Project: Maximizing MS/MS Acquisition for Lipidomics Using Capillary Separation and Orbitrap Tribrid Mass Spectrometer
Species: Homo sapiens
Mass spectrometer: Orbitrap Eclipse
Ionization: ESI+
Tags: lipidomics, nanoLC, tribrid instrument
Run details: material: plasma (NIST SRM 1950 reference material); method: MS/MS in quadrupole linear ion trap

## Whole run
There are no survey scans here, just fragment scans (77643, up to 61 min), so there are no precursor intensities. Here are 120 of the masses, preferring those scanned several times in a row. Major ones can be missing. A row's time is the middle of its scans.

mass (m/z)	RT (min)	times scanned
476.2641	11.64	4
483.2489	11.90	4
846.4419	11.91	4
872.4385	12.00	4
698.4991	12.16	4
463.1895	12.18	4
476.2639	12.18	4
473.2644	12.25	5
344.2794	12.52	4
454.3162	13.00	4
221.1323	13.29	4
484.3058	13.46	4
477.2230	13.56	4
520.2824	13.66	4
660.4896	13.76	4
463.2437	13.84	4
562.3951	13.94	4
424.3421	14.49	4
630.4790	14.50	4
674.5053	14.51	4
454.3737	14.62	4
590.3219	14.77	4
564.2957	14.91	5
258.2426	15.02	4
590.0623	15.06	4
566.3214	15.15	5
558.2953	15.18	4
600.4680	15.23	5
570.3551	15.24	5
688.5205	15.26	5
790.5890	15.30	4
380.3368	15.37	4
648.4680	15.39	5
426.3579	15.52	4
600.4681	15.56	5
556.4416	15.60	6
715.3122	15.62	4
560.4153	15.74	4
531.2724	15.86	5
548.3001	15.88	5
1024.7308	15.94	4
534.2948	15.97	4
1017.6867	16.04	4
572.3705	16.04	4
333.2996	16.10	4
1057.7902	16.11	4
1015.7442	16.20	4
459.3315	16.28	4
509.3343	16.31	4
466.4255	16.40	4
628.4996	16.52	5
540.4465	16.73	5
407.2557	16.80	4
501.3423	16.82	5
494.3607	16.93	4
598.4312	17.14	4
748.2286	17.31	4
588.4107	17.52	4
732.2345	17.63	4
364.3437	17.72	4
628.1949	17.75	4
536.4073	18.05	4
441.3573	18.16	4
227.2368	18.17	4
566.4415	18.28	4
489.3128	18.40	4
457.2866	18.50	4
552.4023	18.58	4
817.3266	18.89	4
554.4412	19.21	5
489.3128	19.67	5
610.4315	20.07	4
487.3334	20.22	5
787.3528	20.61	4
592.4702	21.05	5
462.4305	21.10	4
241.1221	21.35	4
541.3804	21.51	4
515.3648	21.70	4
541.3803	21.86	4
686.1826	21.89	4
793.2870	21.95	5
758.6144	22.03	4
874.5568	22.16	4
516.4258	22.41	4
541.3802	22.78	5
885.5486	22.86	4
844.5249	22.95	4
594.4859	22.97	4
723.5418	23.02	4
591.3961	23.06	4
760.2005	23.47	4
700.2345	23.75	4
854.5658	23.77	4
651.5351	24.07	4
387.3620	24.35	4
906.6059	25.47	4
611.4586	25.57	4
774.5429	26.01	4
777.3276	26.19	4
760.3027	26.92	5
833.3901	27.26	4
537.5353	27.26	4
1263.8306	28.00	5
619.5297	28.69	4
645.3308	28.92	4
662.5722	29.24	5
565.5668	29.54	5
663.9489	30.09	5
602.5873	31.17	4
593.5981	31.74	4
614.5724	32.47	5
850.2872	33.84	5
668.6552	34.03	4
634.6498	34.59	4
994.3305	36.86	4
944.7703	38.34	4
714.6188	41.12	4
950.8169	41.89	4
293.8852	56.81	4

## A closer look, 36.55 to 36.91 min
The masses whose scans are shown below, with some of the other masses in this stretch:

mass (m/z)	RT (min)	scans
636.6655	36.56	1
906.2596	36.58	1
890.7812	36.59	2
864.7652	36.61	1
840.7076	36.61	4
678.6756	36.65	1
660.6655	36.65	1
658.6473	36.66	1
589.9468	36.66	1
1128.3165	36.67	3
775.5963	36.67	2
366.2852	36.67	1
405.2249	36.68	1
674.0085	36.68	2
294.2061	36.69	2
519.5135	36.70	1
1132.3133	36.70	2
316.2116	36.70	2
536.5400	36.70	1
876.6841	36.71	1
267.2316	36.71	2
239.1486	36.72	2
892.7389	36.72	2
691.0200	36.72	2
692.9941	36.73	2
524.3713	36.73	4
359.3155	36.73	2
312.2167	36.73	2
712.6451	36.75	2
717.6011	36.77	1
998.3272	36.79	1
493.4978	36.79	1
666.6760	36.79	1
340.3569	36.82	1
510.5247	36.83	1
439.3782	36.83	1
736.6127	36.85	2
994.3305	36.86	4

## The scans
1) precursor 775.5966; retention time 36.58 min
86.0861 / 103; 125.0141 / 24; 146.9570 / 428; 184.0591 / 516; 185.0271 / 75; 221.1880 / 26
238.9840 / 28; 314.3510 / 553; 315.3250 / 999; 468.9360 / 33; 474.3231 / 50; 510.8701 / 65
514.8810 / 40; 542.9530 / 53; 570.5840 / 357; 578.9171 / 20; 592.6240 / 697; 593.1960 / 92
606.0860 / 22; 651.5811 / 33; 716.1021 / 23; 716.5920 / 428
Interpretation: Probably PC 34:2, C42H80NO8P, as [M+NH4]+. Estimated probability 0.90.
Fragment ions: 716.5920 C41H83NO6P+ (loss of CHNO2); 315.3250 C20H43O2+; 184.0591 C8H10NO4+

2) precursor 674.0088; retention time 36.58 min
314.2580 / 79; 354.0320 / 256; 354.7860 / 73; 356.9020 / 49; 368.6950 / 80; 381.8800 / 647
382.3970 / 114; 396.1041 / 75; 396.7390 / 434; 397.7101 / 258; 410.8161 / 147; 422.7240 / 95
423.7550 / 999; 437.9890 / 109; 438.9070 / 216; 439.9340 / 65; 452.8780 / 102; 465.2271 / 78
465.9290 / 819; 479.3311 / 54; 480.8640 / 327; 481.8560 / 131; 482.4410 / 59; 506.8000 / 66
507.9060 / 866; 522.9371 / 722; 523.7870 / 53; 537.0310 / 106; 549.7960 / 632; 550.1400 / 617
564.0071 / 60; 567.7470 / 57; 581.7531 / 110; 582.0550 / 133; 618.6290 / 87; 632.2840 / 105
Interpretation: Reads as inorganic or metal-containing ion. Estimated probability 0.65.

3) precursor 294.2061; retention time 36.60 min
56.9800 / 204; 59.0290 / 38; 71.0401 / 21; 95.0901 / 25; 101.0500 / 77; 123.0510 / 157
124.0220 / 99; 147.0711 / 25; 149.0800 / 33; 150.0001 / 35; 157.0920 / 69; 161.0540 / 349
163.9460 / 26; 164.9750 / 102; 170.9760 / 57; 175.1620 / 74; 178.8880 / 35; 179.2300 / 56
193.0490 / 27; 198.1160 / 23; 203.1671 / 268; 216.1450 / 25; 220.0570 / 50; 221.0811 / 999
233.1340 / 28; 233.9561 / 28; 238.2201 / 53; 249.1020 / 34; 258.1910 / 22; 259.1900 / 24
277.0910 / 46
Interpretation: Tentative composition C17H28NO3+. Some main peaks are unassigned, so the spectrum may be mixed.

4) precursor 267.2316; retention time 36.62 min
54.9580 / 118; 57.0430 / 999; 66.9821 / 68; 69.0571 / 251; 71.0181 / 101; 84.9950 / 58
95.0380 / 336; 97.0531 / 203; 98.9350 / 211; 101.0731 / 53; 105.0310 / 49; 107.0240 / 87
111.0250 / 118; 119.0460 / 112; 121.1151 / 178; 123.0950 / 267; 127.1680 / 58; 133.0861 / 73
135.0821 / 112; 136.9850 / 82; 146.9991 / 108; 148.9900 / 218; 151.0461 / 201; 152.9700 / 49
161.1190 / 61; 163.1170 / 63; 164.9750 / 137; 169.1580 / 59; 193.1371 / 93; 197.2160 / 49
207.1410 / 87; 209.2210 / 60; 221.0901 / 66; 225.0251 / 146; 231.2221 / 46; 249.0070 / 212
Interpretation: Formula: undetermined. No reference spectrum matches.

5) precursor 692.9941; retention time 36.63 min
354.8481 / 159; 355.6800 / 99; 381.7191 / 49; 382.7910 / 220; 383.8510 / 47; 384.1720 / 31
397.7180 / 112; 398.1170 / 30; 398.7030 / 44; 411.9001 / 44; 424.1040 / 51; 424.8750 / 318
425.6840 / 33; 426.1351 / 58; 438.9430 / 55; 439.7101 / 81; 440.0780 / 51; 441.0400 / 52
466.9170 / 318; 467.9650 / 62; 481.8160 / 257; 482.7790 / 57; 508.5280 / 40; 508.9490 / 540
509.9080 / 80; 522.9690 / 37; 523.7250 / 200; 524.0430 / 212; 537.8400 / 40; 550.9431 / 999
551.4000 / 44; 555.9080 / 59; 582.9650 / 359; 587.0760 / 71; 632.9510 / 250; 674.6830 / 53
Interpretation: Reads as inorganic or metal-containing ion. Estimated probability 0.65.

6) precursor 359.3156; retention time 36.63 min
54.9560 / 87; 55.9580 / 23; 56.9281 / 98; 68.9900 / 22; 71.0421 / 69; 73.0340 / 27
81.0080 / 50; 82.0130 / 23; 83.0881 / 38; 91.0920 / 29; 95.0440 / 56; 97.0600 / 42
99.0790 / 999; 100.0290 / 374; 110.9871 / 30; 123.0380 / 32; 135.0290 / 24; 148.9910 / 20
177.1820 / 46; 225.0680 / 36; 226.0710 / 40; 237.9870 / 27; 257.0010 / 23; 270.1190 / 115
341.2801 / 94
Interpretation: Tentative composition C21H43O4+. A better scan would help confirm this.

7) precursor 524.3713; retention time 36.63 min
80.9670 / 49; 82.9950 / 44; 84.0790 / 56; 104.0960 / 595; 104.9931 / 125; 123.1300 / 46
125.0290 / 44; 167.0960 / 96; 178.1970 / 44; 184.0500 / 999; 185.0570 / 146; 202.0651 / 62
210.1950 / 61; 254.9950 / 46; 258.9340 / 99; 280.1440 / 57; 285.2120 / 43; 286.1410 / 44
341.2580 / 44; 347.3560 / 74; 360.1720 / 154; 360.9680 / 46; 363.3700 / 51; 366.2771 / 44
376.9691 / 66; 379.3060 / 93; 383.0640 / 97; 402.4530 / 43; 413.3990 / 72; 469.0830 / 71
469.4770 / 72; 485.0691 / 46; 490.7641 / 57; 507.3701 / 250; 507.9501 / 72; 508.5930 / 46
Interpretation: Tentative composition C26H55NO7P+. A better scan would help confirm this.

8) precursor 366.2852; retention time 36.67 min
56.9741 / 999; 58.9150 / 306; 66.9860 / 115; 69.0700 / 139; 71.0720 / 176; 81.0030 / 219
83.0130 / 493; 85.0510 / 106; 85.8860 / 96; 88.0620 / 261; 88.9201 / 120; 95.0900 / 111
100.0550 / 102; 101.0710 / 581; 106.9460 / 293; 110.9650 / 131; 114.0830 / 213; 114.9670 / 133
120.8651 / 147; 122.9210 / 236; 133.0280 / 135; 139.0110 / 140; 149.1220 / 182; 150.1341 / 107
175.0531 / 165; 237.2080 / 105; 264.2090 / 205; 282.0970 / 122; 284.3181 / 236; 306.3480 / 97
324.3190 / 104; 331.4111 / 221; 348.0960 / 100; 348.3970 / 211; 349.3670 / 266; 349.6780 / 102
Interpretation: Formula: undetermined. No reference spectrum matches.

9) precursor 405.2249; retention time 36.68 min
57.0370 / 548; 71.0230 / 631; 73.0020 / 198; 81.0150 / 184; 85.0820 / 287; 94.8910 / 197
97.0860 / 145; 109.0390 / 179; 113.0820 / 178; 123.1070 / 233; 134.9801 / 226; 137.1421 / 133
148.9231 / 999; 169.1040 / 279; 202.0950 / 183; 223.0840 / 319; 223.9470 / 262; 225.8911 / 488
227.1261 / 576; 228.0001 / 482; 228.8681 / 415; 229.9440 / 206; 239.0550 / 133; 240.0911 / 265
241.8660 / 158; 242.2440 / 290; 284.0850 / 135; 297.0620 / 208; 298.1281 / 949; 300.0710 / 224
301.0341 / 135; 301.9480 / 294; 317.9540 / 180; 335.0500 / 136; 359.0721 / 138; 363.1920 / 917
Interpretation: Formula: undetermined. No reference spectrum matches.

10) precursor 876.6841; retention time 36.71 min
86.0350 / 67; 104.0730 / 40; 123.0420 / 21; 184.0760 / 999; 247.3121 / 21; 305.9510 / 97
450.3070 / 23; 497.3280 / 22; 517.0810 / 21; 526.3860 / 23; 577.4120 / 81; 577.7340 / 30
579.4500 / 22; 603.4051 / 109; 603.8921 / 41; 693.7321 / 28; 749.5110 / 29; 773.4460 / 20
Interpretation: Probably PC O-44:6, C52H94NO7P, as [M+H]+. Estimated probability 0.74.
Fragment ions: 603.4051 C35H58NO5P+•; 184.0760 C12H10NO+

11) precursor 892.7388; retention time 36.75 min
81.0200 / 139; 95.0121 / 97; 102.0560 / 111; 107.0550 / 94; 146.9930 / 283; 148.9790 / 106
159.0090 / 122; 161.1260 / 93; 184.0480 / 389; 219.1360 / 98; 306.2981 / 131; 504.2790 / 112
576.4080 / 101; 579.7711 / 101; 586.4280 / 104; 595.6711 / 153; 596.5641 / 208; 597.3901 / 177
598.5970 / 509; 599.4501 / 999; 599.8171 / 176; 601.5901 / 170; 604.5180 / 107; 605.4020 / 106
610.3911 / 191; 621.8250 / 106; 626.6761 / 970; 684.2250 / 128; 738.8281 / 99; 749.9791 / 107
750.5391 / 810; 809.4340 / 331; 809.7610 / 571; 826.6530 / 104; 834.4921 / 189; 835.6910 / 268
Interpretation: Tentative composition C57H98NO6+.

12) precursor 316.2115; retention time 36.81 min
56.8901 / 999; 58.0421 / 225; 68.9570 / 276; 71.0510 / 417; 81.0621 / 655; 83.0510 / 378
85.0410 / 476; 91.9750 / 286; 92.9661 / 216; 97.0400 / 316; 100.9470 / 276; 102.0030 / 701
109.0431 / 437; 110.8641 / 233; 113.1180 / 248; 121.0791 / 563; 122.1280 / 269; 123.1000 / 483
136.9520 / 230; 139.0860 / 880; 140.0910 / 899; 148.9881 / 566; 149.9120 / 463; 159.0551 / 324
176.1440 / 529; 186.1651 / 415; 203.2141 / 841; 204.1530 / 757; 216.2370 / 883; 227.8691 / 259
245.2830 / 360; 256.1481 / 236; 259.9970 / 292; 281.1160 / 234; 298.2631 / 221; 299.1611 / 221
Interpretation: Formula: undetermined. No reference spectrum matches.

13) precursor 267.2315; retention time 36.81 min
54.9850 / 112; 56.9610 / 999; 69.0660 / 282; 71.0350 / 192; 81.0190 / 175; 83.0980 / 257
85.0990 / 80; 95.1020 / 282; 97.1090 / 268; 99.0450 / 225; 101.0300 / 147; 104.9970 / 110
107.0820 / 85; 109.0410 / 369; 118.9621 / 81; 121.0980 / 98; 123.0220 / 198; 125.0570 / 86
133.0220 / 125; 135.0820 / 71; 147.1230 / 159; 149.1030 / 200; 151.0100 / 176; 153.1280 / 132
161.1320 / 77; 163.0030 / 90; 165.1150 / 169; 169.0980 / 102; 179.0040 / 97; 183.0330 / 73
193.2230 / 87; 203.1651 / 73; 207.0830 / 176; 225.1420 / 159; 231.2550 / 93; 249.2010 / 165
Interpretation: Formula: undetermined. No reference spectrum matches.

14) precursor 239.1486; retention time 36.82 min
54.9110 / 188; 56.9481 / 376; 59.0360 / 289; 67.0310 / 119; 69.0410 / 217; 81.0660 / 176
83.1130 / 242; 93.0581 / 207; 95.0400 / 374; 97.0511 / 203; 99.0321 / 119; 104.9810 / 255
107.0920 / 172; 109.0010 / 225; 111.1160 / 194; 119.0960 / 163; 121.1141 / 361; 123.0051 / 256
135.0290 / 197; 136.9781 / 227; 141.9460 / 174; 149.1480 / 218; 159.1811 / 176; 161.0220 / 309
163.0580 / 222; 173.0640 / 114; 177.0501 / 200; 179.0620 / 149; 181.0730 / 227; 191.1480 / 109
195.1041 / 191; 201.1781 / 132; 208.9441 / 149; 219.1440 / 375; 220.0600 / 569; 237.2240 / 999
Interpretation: Losses from the precursor: HPO3 to 159.1811. Formula: undetermined. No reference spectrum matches.

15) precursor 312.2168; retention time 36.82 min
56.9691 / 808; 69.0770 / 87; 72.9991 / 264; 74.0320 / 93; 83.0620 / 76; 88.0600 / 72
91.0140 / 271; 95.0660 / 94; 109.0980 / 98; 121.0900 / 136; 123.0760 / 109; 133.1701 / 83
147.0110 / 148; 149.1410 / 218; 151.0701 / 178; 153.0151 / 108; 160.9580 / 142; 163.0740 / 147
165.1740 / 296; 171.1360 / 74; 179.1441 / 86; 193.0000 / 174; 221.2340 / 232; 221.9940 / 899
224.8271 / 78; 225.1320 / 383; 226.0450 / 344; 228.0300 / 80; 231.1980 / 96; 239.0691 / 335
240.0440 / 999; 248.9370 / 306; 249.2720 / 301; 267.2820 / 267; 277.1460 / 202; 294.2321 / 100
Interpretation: Tentative composition C17H30NO4+. Some main peaks are unassigned, so the spectrum may be mixed.

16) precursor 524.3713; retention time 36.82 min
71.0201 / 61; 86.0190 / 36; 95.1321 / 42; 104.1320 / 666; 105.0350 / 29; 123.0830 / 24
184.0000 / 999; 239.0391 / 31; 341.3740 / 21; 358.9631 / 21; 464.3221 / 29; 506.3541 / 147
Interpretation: The ion is C26H55NO7P+. Estimated probability 0.91.
Fragment ions: 184.0000 C3H7NO6P+

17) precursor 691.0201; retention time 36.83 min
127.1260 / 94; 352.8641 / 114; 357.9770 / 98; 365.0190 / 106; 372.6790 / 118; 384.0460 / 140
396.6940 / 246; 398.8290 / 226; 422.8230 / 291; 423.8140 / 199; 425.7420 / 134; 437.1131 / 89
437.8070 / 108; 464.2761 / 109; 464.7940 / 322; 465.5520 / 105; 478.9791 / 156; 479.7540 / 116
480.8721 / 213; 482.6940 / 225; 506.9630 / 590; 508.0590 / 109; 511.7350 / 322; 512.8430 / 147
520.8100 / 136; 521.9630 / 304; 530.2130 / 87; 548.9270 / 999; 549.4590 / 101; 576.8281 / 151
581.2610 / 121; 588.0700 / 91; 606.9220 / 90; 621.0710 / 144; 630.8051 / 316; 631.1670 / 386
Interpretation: Reads as inorganic or metal-containing ion. Estimated probability 0.65.

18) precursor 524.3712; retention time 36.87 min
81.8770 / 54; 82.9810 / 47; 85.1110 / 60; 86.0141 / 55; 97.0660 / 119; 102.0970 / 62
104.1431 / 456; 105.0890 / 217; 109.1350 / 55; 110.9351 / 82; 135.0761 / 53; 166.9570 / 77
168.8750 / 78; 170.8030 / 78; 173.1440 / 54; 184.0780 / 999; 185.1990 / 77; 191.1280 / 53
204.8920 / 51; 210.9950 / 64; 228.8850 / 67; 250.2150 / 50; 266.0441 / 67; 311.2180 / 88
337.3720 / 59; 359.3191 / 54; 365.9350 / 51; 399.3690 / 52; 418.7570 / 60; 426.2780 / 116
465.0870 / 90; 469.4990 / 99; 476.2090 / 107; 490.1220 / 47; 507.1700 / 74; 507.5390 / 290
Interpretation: The ion is C26H55NO7P+. Some main peaks are unassigned, so the spectrum may be mixed.

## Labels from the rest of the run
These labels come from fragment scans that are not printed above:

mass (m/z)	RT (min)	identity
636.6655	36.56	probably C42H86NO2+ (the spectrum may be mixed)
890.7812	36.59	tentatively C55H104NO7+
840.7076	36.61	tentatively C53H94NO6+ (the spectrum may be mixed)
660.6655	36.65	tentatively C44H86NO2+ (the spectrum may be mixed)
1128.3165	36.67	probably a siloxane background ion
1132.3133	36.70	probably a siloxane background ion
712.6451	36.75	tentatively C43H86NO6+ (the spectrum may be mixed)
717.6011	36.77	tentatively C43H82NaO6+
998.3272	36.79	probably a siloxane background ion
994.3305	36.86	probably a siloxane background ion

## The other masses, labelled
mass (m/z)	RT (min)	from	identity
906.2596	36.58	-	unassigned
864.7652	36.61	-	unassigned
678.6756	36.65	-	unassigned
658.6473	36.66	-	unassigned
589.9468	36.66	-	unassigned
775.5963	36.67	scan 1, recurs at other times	likely PC 34:2, C42H80NO8P [M+NH4]+ (perhaps background, or a peak's tail)
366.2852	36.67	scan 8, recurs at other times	unassigned (perhaps background, or a peak's tail)
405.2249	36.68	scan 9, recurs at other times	unassigned (perhaps background, or a peak's tail)
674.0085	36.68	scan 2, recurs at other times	probably an inorganic or metal-containing ion (perhaps background, or a peak's tail)
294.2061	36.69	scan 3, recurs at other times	tentatively C17H28NO3+ (the spectrum may be mixed) (perhaps background, or a peak's tail)
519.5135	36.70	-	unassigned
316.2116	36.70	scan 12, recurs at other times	unassigned (perhaps background, or a peak's tail)
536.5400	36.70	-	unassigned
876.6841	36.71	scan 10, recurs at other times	likely PC O-44:6, C52H94NO7P [M+H]+ (perhaps background, or a peak's tail)
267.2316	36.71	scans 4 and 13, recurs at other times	unassigned (perhaps background, or a peak's tail)
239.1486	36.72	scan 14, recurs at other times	unassigned (perhaps background, or a peak's tail)
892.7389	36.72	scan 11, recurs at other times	tentatively C57H98NO6+ (perhaps background, or a peak's tail)
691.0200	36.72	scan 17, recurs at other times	probably an inorganic or metal-containing ion (perhaps background, or a peak's tail)
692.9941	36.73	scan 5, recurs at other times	probably an inorganic or metal-containing ion (perhaps background, or a peak's tail)
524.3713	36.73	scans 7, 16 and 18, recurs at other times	tentatively C26H55NO7P+ (perhaps background, or a peak's tail)
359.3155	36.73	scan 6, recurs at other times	tentatively C21H43O4+ (perhaps background, or a peak's tail)
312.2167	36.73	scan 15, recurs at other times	tentatively C17H30NO4+ (the spectrum may be mixed) (perhaps background, or a peak's tail)
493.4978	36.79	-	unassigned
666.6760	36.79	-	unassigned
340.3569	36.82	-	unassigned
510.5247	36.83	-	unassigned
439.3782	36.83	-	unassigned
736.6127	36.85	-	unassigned